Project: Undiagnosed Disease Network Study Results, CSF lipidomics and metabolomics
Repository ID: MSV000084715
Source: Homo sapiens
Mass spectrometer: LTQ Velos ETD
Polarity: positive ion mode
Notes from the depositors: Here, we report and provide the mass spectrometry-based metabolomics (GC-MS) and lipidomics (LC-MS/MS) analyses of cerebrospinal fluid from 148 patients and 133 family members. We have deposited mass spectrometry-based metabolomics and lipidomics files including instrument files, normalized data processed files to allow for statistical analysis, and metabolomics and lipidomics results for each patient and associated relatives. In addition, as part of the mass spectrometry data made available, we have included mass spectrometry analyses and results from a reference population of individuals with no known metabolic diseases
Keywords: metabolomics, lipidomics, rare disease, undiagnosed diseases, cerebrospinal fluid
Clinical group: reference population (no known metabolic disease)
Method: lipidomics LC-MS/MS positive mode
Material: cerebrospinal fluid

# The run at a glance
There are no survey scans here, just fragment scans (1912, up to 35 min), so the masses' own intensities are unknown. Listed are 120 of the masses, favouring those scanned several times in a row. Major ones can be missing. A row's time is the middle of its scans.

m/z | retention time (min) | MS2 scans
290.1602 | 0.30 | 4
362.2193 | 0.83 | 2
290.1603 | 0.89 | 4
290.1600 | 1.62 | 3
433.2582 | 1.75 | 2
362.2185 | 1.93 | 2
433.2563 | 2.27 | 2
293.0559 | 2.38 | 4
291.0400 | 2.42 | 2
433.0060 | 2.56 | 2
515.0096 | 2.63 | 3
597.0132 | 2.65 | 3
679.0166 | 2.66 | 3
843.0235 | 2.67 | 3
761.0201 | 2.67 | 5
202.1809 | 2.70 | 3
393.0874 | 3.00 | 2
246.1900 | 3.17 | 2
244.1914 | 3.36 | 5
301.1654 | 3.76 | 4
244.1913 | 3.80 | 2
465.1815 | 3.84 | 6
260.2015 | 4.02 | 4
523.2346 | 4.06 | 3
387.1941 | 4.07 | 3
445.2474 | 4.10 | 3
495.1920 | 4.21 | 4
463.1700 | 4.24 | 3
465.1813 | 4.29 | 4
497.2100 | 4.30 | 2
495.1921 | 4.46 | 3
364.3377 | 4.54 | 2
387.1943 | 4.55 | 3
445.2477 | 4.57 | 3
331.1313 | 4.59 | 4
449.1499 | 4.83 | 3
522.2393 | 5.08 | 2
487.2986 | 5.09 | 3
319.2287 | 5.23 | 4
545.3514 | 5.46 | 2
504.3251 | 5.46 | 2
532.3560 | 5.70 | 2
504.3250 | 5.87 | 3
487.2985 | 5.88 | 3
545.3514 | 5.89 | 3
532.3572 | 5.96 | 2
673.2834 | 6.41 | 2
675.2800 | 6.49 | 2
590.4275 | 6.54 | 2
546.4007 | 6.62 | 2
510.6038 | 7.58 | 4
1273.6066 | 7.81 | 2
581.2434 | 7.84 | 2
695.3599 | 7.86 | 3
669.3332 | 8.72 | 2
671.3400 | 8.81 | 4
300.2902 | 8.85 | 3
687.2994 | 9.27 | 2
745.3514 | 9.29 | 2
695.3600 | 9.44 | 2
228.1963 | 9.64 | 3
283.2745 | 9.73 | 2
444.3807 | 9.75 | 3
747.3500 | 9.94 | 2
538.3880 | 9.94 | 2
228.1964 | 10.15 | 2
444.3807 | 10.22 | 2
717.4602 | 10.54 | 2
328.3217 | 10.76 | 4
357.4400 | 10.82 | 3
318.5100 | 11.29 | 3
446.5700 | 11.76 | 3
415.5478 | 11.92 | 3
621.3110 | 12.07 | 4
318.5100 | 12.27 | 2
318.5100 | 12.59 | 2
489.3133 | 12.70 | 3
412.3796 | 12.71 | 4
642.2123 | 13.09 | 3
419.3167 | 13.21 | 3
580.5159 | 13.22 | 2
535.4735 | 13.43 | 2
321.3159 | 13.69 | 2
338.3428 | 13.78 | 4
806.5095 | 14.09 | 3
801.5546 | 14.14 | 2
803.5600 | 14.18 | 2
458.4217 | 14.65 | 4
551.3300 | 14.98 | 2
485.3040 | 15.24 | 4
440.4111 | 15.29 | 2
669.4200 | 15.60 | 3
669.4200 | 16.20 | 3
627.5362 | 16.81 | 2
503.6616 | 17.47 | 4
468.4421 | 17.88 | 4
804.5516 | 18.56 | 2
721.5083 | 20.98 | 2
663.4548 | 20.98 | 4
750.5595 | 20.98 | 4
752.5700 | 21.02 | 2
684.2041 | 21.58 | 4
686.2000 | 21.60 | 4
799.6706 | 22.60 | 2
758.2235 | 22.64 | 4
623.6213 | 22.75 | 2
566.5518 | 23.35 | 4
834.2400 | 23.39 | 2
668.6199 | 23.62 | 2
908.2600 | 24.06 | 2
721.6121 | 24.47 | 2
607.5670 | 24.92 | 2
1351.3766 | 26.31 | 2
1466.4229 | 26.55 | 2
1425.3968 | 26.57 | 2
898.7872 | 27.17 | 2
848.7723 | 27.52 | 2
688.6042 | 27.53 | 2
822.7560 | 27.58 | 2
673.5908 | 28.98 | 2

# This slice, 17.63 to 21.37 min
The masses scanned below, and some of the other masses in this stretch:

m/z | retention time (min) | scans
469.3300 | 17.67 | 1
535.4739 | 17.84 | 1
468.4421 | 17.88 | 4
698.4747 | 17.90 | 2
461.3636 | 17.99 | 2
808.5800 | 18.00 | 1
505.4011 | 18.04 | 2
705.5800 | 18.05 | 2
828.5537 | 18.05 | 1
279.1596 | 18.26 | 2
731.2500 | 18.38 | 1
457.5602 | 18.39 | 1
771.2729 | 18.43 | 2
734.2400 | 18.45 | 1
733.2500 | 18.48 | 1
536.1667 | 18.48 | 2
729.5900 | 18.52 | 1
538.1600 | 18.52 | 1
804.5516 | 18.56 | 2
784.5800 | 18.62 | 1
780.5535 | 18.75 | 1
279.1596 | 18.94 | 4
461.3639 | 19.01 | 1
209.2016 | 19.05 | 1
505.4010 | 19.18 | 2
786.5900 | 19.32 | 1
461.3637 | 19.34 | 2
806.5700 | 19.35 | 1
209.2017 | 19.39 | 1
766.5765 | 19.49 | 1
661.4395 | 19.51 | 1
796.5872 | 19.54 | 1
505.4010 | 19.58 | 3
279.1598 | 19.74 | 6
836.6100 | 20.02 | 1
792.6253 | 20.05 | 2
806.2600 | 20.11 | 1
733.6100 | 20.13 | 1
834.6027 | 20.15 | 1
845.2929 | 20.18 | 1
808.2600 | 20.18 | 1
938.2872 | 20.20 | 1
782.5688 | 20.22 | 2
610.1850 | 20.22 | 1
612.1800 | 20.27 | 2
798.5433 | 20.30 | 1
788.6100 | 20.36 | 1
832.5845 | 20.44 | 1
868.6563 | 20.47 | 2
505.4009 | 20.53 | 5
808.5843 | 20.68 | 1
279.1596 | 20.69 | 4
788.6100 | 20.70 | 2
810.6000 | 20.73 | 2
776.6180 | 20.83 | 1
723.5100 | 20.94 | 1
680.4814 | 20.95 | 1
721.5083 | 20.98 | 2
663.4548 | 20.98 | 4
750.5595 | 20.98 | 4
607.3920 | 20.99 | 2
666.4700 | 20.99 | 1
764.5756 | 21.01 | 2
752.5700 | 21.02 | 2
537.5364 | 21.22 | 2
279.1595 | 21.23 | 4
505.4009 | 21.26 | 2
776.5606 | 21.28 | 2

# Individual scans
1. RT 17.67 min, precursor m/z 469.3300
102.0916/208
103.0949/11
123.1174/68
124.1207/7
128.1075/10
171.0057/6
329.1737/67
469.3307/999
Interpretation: Tentative composition C25H45N2O6+. Confidence 0.52.
Peaks: 102.0916 C5H12NO+; 123.1174 C9H15+; 128.1075 C7H14NO+; 469.3307 C25H45N2O6+ precursor

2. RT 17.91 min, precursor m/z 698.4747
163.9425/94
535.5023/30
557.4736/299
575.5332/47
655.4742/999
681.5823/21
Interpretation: The ion is C36H70NNaO8P+. This scan alone may not settle the call. Some main peaks are unassigned, so the spectrum may be mixed.

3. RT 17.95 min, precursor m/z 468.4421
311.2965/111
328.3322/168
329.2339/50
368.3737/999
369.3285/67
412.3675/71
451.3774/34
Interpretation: Tentative composition C29H58NO3+.

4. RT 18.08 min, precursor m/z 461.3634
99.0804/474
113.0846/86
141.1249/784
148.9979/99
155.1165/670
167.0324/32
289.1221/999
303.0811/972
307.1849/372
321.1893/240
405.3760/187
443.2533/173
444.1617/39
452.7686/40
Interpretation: Tentative composition C29H49O4+. This scan alone may not settle the call. Some main peaks are unassigned, so the spectrum may be mixed.

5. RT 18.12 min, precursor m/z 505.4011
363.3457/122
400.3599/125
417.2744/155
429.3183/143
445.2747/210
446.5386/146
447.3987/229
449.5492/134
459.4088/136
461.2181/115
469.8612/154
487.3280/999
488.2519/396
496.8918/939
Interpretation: Tentative composition C30H53N2O4+. This scan alone may not settle the call.

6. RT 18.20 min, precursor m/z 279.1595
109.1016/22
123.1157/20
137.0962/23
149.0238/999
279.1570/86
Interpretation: [M+H]+ of C16H22O4; a weak lead is Dibutyl phthalate, CCCCOC(=O)c1ccccc1C(=O)OCCCC or something close to it. Confidence 0.52.
Peaks: 149.0238 C8H5O3+; 279.1570 C16H23O4+ precursor

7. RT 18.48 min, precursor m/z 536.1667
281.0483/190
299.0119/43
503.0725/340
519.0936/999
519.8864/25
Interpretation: Likely siloxane background ion. This scan alone may not settle the call. Confidence 0.93.

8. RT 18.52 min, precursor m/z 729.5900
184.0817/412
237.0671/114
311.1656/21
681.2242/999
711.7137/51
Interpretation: Tentative composition C41H82N2O6P+. This scan alone may not settle the call. Some main peaks are unassigned, so the spectrum may be mixed.

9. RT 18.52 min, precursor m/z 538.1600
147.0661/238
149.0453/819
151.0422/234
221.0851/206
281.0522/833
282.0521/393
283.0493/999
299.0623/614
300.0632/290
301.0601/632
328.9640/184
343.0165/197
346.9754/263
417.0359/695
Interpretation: Fragments with one fitting formula: 149.0453 C5H9O5+, 147.0661 C6H11O4+.

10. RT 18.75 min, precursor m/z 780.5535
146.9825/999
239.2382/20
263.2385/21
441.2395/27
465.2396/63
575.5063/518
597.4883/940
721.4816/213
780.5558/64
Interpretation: Likely formula C42H80NO8P ([M+Na]+, ion C42H80NNaO8P+). Confidence 0.83. Likely class: Glycerophospholipids.
Peaks: 146.9825 C2H5NaO4P+; 465.2396 C23H39NaO6P+; 575.5063 C37H67O4+; 721.4816 C39H71NaO8P+ (C3H9N lost); 780.5558 C42H80NNaO8P+ precursor

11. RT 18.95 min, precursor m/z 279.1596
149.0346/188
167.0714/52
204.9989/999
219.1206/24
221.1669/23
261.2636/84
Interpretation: The ion is C16H23O4+. This scan alone may not settle the call. Some main peaks are unassigned, so the spectrum may be mixed.

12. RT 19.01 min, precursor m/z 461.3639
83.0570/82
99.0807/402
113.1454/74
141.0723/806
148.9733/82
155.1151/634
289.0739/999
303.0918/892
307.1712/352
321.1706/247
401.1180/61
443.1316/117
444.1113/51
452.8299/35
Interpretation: The ion is C29H49O4+. This scan alone may not settle the call. Some main peaks are unassigned, so the spectrum may be mixed.

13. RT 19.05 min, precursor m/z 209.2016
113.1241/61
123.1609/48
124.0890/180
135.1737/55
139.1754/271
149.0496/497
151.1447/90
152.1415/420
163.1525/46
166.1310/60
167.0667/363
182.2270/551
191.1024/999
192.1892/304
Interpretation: The ion is C13H25N2+. This scan alone may not settle the call.

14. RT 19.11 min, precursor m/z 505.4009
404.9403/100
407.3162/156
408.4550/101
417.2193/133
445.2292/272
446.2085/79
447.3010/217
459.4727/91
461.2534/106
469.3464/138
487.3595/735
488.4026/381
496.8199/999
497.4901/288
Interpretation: Tentative composition C30H53N2O4+. This scan alone may not settle the call.

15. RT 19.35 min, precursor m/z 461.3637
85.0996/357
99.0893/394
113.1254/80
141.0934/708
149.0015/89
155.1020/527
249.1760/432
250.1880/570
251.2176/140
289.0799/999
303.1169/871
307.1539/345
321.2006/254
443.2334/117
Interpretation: The ion is C29H49O4+. This scan alone may not settle the call. Some main peaks are unassigned, so the spectrum may be mixed.

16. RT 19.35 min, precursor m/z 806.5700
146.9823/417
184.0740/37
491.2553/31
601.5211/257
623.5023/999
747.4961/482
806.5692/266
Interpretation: Tentative composition C44H82NNaO8P+. Confidence 0.71. Likely class: Glycerophospholipids. This scan alone may not settle the call.
Peaks: 146.9823 C2H5NaO4P+; 601.5211 C39H69O4+; 747.4961 C41H73NaO8P+ (C3H9N lost); 806.5692 C44H82NNaO8P+ precursor

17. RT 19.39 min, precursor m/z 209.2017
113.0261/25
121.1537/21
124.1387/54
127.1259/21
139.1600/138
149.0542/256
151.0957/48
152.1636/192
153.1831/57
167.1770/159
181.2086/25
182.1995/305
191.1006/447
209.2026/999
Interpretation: The ion is C13H25N2+. This scan alone may not settle the call.

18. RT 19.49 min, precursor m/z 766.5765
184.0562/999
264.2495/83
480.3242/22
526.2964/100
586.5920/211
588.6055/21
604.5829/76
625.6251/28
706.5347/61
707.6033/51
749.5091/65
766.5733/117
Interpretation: Tentative composition C44H81NO7P+.

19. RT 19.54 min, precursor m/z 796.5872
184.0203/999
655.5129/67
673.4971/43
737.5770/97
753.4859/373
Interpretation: Tentative composition C45H83NO8P+.

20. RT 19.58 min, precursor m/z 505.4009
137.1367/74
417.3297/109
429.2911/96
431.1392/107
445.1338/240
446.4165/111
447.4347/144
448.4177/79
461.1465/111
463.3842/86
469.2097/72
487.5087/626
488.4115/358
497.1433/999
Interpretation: Tentative composition C30H53N2O4+. This scan alone may not settle the call.

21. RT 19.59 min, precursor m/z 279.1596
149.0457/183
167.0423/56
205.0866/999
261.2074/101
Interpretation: Likely formula C16H22O4 ([M+H]+, ion C16H23O4+). This scan alone may not settle the call. Confidence 0.89.
Peaks: 205.0866 C12H13O3+ (C4H10O lost)

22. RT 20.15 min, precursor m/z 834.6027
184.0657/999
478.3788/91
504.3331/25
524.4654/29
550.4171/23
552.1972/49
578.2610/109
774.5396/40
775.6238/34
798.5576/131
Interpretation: Tentative composition C48H85NO8P+. This scan alone may not settle the call. Confidence 0.77.
Peaks: 798.5576 C48H79O7P+•

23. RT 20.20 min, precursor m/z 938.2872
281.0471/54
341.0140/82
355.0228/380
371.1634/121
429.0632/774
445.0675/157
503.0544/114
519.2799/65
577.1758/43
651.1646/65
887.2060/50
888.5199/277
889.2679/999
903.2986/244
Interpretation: Likely siloxane background ion. This scan alone may not settle the call. Confidence 0.93.

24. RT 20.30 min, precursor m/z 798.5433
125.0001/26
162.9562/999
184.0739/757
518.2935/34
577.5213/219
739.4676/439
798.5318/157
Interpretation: Likely formula C42H82NO8P ([M+K]+, ion C42H82KNO8P+). Confidence 0.88. Likely class: Glycerophospholipids.
Peaks: 162.9562 C2H5KO4P+; 577.5213 C37H69O4+; 739.4676 C39H73KO8P+ (C3H9N lost)

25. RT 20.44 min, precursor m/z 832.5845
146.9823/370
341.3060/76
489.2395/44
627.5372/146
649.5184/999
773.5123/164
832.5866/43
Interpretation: Tentatively the lipid PC 38:4 (C46H84NO8P, [M+Na]+). Confidence 0.50.
Peaks: 146.9823 C2H5NaO4P+; 341.3060 C21H41O3+; 489.2395 C25H39NaO6P+; 627.5372 C41H71O4+; 773.5123 C43H75NaO8P+ (C3H9N lost); 832.5866 C46H84NNaO8P+ precursor

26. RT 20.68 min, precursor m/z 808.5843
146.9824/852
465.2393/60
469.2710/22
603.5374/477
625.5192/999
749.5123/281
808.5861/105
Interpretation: Tentative composition C44H84NNaO8P+. Confidence 0.64. Likely class: Glycerophospholipids.
Peaks: 146.9824 C2H5NaO4P+; 465.2393 C23H39NaO6P+; 603.5374 C39H71O4+; 749.5123 C41H75NaO8P+ (C3H9N lost); 808.5861 C44H84NNaO8P+ precursor

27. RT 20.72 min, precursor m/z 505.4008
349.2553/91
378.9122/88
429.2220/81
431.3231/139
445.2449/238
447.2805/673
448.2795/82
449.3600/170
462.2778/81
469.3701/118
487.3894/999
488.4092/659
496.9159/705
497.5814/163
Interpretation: Tentative composition C30H53N2O4+.

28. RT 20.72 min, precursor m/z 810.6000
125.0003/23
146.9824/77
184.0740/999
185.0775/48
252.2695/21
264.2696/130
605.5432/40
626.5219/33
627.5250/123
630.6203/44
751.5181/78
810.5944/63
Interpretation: Likely formula C46H84NO8P ([M+H]+, ion C46H85NO8P+). Confidence 0.89. Likely class: Glycerophospholipids.
Peaks: 184.0740 C5H15NO4P+; 264.2696 C18H34N+; 627.5250 C40H69NO4+•; 630.6203 C42H80NO2+; 810.5944 C46H85NO8P+ precursor

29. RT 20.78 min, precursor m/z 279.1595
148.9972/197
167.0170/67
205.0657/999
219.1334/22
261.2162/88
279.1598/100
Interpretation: The ion is C16H23O4+. This scan alone may not settle the call. Some main peaks are unassigned, so the spectrum may be mixed.

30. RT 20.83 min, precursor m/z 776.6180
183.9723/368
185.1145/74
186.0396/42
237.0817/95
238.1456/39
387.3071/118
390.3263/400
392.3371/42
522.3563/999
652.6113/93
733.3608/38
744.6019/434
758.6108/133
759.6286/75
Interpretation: Tentative composition C43H87NO8P+. Confidence 0.59.
Peaks: 186.0396 C7H8NO5+; 387.3071 C29H39+; 392.3371 C21H46NO5+; 522.3563 C26H53NO7P+; 758.6108 C43H85NO7P+ (H2O lost)

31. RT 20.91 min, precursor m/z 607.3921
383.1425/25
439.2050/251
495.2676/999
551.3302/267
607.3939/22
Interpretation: Likely formula C38H55O4P ([M+H]+, ion C38H56O4P+). Confidence 0.88. Likely class: Organic phosphoric acids and derivatives.
Chance of each structure for C38H55O4P [M+H]+: CC(C)(C)c1ccc(OP(=O)(Oc2ccc(C(C)(C)C)cc2C(C)(C)C)Oc2ccc(C(C)(C)C)cc2C(C)(C)C)cc1 (in silico) 16%; (2-tert-butylphenyl) bis(2,4-ditert-butylphenyl) phosphate, CC(C)(C)c1ccc(OP(=O)(Oc2ccccc2C(C)(C)C)Oc2ccc(C(C)(C)C)cc2C(C)(C)C)c(C(C)(C)C)c1 4%; something else 80%
Peaks: 439.2050 C26H32O4P+; 495.2676 C30H40O4P+; 551.3302 C34H48O4P+ (C4H8 lost); 607.3939 C38H56O4P+ precursor

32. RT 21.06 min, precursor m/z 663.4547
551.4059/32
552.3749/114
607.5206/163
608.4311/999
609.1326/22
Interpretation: The ion is C42H64O4P+. This scan alone may not settle the call.

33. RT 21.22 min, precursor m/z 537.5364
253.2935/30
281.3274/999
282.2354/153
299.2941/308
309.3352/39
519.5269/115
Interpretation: Tentative composition C34H69N2O2+. This scan alone may not settle the call. Some main peaks are unassigned, so the spectrum may be mixed.

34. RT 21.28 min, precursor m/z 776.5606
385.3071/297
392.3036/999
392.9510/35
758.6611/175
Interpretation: Tentative composition C45H79NO7P+. This scan alone may not settle the call.

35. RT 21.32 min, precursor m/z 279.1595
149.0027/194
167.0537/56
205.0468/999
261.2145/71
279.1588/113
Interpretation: The ion is C16H23O4+. This scan alone may not settle the call. Some main peaks are unassigned, so the spectrum may be mixed.

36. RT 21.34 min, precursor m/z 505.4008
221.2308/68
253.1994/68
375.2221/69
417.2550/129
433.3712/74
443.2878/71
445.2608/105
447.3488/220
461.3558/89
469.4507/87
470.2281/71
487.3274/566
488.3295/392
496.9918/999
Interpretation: Tentative composition C30H53N2O4+. This scan alone may not settle the call.

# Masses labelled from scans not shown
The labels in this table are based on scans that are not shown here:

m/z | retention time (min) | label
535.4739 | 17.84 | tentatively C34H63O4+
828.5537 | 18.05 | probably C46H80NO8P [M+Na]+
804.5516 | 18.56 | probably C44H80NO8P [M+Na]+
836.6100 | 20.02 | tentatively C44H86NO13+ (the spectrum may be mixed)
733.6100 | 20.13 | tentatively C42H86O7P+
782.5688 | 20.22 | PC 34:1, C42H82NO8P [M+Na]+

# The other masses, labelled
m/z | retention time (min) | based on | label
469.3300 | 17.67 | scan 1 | tentatively C25H45N2O6+
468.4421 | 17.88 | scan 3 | tentatively C29H58NO3+
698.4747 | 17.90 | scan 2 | probably C36H70NNaO8P+ (the spectrum may be mixed)
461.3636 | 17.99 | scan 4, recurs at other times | tentatively C29H49O4+ (the spectrum may be mixed) (perhaps background, or a peak's tail)
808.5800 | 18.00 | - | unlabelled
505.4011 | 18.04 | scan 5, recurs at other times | tentatively C30H53N2O4+ (perhaps background, or a peak's tail)
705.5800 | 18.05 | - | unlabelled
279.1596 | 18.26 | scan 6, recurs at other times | tentatively Dibutyl phthalate or an isomer, C16H22O4 [M+H]+, usually a lab contaminant (perhaps background, or a peak's tail)
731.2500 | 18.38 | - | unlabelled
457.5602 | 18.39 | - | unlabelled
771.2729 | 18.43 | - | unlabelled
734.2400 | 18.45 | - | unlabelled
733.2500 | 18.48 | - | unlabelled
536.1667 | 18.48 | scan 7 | probably a siloxane background ion
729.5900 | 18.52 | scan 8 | tentatively C41H82N2O6P+ (the spectrum may be mixed)
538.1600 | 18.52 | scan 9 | unlabelled
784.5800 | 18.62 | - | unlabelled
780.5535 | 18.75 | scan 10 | probably C42H80NO8P [M+Na]+
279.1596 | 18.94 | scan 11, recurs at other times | probably C16H23O4+ (the spectrum may be mixed) (perhaps background, or a peak's tail)
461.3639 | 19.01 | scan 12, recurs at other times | probably C29H49O4+ (the spectrum may be mixed) (perhaps background, or a peak's tail)
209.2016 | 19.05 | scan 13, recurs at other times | probably C13H25N2+ (perhaps background, or a peak's tail)
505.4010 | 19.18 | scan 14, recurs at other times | tentatively C30H53N2O4+ (perhaps background, or a peak's tail)
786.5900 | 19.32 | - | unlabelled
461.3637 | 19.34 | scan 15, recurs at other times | probably C29H49O4+ (the spectrum may be mixed) (perhaps background, or a peak's tail)
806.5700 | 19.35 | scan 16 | tentatively C44H82NNaO8P+
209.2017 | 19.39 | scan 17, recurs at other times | probably C13H25N2+ (perhaps background, or a peak's tail)
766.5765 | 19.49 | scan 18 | tentatively C44H81NO7P+
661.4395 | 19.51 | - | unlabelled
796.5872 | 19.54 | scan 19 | tentatively C45H83NO8P+
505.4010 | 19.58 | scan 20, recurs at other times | tentatively C30H53N2O4+ (perhaps background, or a peak's tail)
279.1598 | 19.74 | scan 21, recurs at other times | probably C16H22O4 [M+H]+ (perhaps background, or a peak's tail)
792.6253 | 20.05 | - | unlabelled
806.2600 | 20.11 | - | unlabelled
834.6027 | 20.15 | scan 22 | tentatively C48H85NO8P+
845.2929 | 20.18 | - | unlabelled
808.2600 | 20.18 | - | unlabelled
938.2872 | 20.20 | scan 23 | probably a siloxane background ion
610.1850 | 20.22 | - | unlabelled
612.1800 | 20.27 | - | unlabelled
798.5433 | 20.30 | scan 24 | probably C42H82NO8P [M+K]+
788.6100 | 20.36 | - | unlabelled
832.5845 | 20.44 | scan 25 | tentatively PC 38:4, C46H84NO8P [M+Na]+
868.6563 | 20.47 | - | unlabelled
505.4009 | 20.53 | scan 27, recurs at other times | tentatively C30H53N2O4+ (perhaps background, or a peak's tail)
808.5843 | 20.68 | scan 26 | tentatively C44H84NNaO8P+
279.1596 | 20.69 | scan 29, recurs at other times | probably C16H23O4+ (the spectrum may be mixed) (perhaps background, or a peak's tail)
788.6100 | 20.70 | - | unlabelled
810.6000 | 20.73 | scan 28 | probably C46H84NO8P [M+H]+
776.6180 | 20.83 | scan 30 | tentatively C43H87NO8P+
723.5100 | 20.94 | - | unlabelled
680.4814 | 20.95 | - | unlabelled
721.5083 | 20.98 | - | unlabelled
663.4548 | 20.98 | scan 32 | probably C42H64O4P+
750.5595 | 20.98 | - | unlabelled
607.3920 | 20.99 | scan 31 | probably C38H55O4P [M+H]+
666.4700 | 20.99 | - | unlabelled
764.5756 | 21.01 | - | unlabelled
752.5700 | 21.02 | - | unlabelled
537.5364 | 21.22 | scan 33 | tentatively C34H69N2O2+ (the spectrum may be mixed)
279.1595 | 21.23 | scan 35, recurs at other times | probably C16H23O4+ (the spectrum may be mixed) (perhaps background, or a peak's tail)
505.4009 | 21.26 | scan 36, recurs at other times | tentatively C30H53N2O4+ (perhaps background, or a peak's tail)
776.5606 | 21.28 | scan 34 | tentatively C45H79NO7P+